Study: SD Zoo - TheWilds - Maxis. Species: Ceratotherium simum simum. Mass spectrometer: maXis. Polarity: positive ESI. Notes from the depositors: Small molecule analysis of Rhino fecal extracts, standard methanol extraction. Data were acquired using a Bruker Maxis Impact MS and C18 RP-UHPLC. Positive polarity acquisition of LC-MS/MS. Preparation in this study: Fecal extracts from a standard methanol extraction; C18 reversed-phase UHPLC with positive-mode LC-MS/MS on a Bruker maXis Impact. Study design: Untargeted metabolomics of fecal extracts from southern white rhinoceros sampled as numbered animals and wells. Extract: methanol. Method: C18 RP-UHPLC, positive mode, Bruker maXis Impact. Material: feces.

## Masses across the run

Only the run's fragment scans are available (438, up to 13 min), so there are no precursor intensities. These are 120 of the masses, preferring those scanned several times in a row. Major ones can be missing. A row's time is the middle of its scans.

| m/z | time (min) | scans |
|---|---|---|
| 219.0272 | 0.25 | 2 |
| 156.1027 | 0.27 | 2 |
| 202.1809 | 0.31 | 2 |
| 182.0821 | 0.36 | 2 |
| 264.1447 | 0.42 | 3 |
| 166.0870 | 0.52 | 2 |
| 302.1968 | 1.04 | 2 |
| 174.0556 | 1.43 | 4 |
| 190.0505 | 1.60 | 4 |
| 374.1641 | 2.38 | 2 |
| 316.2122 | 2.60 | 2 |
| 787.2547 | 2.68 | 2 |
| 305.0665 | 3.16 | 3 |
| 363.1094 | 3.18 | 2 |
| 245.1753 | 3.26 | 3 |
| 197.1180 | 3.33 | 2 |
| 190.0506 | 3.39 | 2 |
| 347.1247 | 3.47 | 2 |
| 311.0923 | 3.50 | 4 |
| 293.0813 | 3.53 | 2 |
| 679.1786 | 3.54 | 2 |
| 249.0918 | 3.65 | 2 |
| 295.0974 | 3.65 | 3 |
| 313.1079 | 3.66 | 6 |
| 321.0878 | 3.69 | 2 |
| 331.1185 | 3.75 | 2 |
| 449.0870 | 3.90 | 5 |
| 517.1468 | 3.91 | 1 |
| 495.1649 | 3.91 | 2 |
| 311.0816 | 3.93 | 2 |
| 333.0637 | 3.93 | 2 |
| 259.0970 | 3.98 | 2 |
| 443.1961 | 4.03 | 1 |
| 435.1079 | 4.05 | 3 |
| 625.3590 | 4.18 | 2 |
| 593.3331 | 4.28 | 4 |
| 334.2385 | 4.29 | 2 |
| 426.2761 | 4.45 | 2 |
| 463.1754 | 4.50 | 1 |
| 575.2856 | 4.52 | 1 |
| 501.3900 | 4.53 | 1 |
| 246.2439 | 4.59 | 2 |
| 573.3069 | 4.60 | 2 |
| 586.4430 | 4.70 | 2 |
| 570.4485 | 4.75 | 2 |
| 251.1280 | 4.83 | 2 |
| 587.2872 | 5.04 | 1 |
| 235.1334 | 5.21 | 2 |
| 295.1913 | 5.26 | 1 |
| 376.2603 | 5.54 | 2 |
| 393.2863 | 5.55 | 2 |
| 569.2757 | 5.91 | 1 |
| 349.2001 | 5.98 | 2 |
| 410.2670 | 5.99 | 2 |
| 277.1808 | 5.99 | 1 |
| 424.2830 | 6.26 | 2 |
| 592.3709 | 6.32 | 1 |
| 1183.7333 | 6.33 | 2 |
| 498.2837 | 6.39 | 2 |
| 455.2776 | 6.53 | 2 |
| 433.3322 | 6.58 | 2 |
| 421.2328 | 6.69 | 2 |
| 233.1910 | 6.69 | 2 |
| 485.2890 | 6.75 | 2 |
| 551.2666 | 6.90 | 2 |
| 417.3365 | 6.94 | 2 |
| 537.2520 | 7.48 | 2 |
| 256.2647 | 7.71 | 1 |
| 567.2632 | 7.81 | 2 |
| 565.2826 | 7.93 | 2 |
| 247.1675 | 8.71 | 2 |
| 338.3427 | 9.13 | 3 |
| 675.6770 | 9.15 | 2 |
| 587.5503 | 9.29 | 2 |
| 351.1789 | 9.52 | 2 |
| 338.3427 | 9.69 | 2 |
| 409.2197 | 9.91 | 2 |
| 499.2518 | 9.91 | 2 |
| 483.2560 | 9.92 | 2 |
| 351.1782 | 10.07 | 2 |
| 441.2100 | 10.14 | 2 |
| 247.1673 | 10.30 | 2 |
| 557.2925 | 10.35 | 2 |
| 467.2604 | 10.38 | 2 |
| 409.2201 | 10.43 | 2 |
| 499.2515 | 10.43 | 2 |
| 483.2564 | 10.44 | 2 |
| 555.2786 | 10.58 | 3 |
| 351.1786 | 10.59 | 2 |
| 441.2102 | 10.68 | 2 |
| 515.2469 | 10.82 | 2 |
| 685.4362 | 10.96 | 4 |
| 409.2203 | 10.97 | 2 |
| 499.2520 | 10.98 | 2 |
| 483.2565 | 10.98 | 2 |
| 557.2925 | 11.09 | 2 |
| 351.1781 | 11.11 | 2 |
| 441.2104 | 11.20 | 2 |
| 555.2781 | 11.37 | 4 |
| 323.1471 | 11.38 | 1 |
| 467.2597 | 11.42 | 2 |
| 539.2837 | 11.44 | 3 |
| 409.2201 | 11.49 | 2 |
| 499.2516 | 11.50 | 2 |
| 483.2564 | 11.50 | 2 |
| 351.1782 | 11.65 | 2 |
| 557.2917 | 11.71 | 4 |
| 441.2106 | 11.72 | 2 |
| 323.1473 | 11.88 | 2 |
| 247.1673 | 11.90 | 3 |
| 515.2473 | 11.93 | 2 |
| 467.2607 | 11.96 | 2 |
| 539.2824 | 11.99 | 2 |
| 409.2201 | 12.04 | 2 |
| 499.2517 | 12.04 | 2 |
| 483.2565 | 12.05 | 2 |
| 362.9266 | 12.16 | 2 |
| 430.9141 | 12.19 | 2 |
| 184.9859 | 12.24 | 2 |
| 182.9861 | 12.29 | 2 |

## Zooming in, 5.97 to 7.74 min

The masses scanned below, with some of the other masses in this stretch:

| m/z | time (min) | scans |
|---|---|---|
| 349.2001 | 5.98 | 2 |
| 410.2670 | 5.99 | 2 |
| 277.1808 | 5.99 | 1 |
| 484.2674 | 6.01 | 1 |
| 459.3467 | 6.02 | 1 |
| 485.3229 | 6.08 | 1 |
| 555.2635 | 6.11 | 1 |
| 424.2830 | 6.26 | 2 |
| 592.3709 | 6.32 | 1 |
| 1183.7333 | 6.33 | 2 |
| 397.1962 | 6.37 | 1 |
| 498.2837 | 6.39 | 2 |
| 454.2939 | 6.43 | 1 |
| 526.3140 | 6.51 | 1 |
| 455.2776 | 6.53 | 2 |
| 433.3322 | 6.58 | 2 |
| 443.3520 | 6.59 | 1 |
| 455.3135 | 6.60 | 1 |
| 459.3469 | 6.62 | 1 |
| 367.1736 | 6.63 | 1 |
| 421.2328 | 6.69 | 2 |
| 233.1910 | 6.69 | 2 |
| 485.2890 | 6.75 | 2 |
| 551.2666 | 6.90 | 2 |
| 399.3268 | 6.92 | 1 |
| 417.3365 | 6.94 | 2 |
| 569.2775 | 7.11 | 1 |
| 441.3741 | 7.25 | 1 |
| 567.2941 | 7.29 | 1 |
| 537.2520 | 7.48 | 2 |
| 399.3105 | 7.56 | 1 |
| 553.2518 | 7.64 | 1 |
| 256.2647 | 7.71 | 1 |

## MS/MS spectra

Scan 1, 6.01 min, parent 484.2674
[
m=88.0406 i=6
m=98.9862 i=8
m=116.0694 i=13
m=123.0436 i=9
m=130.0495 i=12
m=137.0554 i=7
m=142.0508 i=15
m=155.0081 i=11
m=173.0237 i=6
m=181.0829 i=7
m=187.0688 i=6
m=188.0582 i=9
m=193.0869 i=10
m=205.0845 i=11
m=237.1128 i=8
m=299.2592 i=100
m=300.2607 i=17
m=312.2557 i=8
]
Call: Tentatively the lipid LPS 15:0 (C21H42NO9P, [M+H]+). (p = 0.65).
Annotated peaks: 312.2557: C18H34NO3+ | 299.2592: C18H35O3+ | 193.0869: C11H13O3+ | 142.0508: C6H8NO3+ | 88.0406: C3H6NO2+

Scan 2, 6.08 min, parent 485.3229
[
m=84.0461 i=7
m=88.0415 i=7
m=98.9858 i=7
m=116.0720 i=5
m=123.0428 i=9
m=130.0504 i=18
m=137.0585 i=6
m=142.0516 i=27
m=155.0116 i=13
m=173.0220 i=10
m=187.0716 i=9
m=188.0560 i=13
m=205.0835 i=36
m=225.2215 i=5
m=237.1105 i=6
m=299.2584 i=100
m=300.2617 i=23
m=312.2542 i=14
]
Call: C25H45N2O7+; most likely C25H44N2O7 as [M+H]+. No structure assigned. A better scan would help confirm this. (p = 0.92).
Annotated peaks: 312.2542: C18H34NO3+ | 299.2584: C18H35O3+ | 225.2215: C15H29O+ | 205.0835: C7H13N2O5+ | 188.0560: C7H10NO5+ | 187.0716: C7H11N2O4+ | 142.0516: C6H8NO3+ | 130.0504: C5H8NO3+ | 116.0720: C5H10NO2+ | 84.0461: C4H6NO+

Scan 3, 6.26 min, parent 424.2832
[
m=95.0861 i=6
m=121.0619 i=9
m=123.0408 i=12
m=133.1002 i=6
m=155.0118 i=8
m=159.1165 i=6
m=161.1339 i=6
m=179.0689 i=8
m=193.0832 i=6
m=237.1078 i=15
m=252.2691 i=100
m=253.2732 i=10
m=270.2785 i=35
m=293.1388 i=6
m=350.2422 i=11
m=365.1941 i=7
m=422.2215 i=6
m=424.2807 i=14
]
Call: Tentative composition C20H43NO6P+. (p = 0.76).
Annotated peaks: 424.2807: C20H43NO6P+ precursor | 252.2691: C17H34N+ | 161.1339: C12H17+ | 155.0118: C3H8O5P+ | 95.0861: C7H11+

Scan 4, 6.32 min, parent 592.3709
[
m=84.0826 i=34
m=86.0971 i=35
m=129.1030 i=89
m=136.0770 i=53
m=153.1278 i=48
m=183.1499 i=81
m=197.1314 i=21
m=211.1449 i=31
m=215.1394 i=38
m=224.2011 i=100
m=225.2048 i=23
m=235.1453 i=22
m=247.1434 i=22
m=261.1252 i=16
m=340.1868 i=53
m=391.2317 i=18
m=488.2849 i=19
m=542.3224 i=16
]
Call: By mass alone: 86.0971 C5H12N+, 84.0826 C5H10N+. Possible markers: 86.0971 (leucine or isoleucine immonium), 84.0826 (lysine or pipecolate immonium).

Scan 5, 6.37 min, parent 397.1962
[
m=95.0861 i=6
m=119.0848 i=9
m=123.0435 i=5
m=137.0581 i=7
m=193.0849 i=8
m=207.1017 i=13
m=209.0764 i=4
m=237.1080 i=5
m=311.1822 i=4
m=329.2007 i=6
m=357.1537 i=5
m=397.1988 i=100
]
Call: Tentative composition C22H30NaO5+. A better scan would help confirm this. (p = 0.54).
Annotated peaks: 397.1988: C22H30NaO5+ precursor | 193.0849: C9H14NaO3+ | 95.0861: C7H11+

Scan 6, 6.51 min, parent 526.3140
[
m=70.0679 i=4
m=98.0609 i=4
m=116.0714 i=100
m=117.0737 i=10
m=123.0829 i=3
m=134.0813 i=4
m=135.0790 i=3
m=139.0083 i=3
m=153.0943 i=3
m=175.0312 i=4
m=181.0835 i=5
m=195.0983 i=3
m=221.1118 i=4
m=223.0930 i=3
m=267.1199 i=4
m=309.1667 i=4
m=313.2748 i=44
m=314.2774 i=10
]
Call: Tentatively the lipid LPS 18:0 (C24H48NO9P, [M+H]+). (p = 0.63).
Annotated peaks: 313.2748: C19H37O3+ | 134.0813: C5H12NO3+ | 116.0714: C5H10NO2+ | 98.0609: C5H8NO+

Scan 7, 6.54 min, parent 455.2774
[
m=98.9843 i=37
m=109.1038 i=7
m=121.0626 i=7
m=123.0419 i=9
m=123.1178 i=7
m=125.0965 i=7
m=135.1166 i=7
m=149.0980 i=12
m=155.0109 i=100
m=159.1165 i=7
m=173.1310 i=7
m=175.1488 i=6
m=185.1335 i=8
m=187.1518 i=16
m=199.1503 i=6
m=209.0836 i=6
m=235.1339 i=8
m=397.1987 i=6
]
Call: Tentative composition C26H40NaO5+. A better scan would help confirm this. (p = 0.70).
Annotated peaks: 397.1987: C22H30NaO5+ | 235.1339: C14H19O3+ | 209.0836: C11H13O4+ | 199.1503: C15H19+ | 185.1335: C14H17+ | 175.1488: C13H19+ | 149.0980: C10H13O+ | 135.1166: C10H15+ | 125.0965: C8H13O+ | 123.1178: C9H15+ | 121.0626: C6H10NaO+

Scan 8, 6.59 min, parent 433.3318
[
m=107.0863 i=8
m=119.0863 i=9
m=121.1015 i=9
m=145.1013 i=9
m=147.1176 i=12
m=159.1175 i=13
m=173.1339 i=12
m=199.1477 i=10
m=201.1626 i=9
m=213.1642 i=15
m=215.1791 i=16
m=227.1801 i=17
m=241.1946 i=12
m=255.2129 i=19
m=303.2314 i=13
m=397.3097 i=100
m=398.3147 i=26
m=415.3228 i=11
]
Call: Composition C27H45O4+; not identified further.

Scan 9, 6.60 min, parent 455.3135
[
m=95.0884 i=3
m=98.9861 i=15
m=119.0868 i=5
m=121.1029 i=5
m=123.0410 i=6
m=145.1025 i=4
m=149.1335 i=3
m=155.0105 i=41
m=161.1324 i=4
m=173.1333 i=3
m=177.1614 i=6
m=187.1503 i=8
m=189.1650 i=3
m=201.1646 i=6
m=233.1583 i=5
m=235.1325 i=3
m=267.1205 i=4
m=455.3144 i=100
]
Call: Tentative composition C27H44NaO4+. A better scan would help confirm this. (p = 0.60).
Annotated peaks: 455.3144: C27H44NaO4+ precursor | 235.1325: C12H20NaO3+ | 201.1646: C15H21+ | 189.1650: C14H21+ | 187.1503: C14H19+ | 173.1333: C13H17+ | 149.1335: C11H17+ | 145.1025: C11H13+ | 121.1029: C9H13+ | 119.0868: C9H11+
Ranked candidates for C27H44O4 [M+Na]+: Calcitetrol, C=C1C(=CC=C2CCCC3(C)C2CCC3C(C)CCC(O)C(C)(C)O)CC(O)CC1O: 0.12 | other: 0.88

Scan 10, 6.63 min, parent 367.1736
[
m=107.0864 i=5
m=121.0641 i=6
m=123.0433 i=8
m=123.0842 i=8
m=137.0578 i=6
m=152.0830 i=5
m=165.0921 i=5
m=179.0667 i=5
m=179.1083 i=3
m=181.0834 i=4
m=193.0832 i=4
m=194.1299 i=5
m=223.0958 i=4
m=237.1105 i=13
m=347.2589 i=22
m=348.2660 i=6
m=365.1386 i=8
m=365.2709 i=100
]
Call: Tentative composition C17H28NaO7+. The call may need more than this one scan. Some main peaks are unassigned, so the spectrum may be mixed.

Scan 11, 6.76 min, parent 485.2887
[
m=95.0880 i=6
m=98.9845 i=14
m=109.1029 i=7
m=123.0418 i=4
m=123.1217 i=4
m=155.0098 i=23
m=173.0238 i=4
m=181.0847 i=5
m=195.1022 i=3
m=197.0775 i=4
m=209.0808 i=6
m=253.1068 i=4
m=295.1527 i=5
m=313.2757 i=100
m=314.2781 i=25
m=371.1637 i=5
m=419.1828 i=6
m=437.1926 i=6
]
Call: Probably LPG 16:0, C22H45O9P, as [M+H]+. (p = 0.88).
Annotated peaks: 313.2757: C19H37O3+ | 209.0808: C11H13O4+ | 109.1029: C8H13+ | 98.9845: H4O4P+

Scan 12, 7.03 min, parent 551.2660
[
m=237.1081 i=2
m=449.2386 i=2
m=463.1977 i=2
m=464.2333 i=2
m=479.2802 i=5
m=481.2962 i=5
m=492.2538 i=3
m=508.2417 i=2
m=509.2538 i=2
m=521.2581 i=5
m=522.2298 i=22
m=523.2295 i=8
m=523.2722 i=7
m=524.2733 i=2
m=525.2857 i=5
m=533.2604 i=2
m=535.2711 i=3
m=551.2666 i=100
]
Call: C33H35N4O4+; most likely C33H34N4O4 as [M+H]+. No structure assigned. (p = 0.71). Class: Tetrapyrroles and derivatives. A better scan would help confirm this.
Annotated peaks: 551.2666: C33H35N4O4+ precursor | 533.2604: C33H33N4O3+ | 523.2722: C32H35N4O3+ | 522.2298: C31H30N4O4+• | 521.2581: C32H33N4O3+ | 479.2802: C31H35N4O+ | 464.2333: C30H30N3O2+ | 463.1977: C32H23N4+ | 449.2386: C29H29N4O+
Ranked candidates for C33H34N4O4 [M+H]+: CCCC1=C(C)c2cc3nc(cc4[nH]c(cc5[nH]c6c(c1n2)C(=O)OC(=O)c6c5C)C(CC)C4C)C(C(C)=O)=C3C: 0.12 | CCC1=C(C)C2=NC1=CC1=NC3=C(C(=O)OC(=O)C3=C1C)C1=NC(=CC3=NC(=C2)C(CC)=C3C)C(C)C1CCCO (in silico): 0.03 | other: 0.85

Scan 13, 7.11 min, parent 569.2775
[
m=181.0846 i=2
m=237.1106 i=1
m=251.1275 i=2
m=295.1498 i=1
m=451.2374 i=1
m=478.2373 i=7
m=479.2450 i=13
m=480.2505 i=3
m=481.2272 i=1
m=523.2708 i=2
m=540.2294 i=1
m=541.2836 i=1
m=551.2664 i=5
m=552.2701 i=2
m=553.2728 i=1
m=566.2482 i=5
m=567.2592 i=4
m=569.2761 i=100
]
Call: Tentative composition C33H37N4O5+. A better scan would help confirm this. (p = 0.69).
Annotated peaks: 569.2761: C33H37N4O5+ precursor | 551.2664: C33H35N4O4+ | 541.2836: C32H37N4O4+ | 523.2708: C32H35N4O3+ | 481.2272: C29H29N4O3+ | 451.2374: C25H31N4O4+ | 295.1498: C23H19+ | 251.1275: C12H17N3O3+• | 181.0846: C8H11N3O2+•

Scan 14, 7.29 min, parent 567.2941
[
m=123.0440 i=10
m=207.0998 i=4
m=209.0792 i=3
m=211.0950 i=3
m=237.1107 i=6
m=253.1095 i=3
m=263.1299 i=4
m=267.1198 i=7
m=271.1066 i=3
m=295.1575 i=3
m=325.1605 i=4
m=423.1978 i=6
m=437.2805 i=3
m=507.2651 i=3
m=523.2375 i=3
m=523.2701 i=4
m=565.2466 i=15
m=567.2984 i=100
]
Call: Tentative composition C31H44NaO8+. (p = 0.53).
Annotated peaks: 567.2984: C31H44NaO8+ precursor | 523.2375: C28H36NaO8+ | 295.1575: C16H23O5+ | 267.1198: C21H15+ | 263.1299: C15H19O4+ | 253.1095: C13H17O5+ | 211.0950: C9H16NaO4+ | 209.0792: C9H14NaO4+ | 207.0998: C10H16NaO3+

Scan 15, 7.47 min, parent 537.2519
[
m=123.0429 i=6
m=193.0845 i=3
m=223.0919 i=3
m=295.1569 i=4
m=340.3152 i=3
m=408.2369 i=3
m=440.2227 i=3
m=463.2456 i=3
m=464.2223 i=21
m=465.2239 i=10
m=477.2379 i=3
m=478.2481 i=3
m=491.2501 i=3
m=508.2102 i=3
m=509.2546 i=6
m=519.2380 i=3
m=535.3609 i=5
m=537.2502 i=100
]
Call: C32H33N4O4+; most likely C32H32N4O4 as [M+H]+. No structure assigned. A better scan would help confirm this. (p = 0.75).
Annotated peaks: 537.2502: C32H33N4O4+ precursor | 509.2546: C31H33N4O3+ | 508.2102: C30H28N4O4+• | 491.2501: C31H31N4O2+ | 464.2223: C31H30NO3+ | 440.2227: C29H30NO3+ | 408.2369: C29H30NO+ | 295.1569: C17H19N4O+ | 193.0845: C9H11N3O2+•
Ranked candidates for C32H32N4O4 [M+H]+: C=Cc1c(C)c2cc3nc(cc4[nH]c(cc5nc(cc1[nH]2)C(C)=C5CC)c(C)c4C(=O)O)C(CCC(=O)O)=C3C: 0.08 | CCC1=C(C)C2=CC3=NC(=CC4=NC(=CC5=NC(=CC1=N2)C(C)=C5)C(C)=C4CCC(=O)O)C(CCC(=O)O)=C3C: 0.04 | other: 0.88

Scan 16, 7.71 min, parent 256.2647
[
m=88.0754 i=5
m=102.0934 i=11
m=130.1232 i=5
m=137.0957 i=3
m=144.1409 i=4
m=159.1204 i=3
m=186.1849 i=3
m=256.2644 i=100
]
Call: C16H34NO+; most likely C16H33NO as [M+H]+. No structure assigned.

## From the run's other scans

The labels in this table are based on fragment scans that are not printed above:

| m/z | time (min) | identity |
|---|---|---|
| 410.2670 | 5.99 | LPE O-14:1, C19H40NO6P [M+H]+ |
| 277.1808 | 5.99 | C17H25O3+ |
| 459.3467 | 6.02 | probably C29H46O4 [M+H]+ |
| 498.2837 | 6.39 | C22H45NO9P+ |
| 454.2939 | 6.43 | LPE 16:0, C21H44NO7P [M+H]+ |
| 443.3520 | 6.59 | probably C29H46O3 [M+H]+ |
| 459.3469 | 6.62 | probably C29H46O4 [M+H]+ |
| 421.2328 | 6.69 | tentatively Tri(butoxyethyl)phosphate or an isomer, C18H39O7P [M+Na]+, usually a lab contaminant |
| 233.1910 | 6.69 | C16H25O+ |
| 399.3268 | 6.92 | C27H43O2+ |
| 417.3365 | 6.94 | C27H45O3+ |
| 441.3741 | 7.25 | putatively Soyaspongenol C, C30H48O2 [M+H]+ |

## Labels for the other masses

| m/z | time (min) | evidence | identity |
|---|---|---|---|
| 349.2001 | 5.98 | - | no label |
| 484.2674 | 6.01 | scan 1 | tentatively LPS 15:0, C21H42NO9P [M+H]+ |
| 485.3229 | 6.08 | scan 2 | probably C25H44N2O7 [M+H]+ |
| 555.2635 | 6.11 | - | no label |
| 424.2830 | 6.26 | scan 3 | tentatively C20H43NO6P+ |
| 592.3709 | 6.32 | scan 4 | no label |
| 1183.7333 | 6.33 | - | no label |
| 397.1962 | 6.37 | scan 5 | tentatively C22H30NaO5+ |
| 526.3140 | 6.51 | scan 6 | tentatively LPS 18:0, C24H48NO9P [M+H]+ |
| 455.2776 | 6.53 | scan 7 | tentatively C26H40NaO5+ |
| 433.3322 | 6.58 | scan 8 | probably C27H45O4+ |
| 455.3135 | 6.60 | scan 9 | tentatively C27H44NaO4+ |
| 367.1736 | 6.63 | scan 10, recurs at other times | tentatively C17H28NaO7+ (the spectrum may be mixed) (perhaps background, or a peak's tail) |
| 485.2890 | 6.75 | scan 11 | likely LPG 16:0, C22H45O9P [M+H]+ |
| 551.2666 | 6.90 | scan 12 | probably C33H34N4O4 [M+H]+ |
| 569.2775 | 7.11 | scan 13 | tentatively C33H37N4O5+ |
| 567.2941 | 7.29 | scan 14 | tentatively C31H44NaO8+ |
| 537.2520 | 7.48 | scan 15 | probably C32H32N4O4 [M+H]+ |
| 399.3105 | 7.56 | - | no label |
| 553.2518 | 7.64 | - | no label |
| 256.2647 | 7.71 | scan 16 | probably C16H33NO [M+H]+ |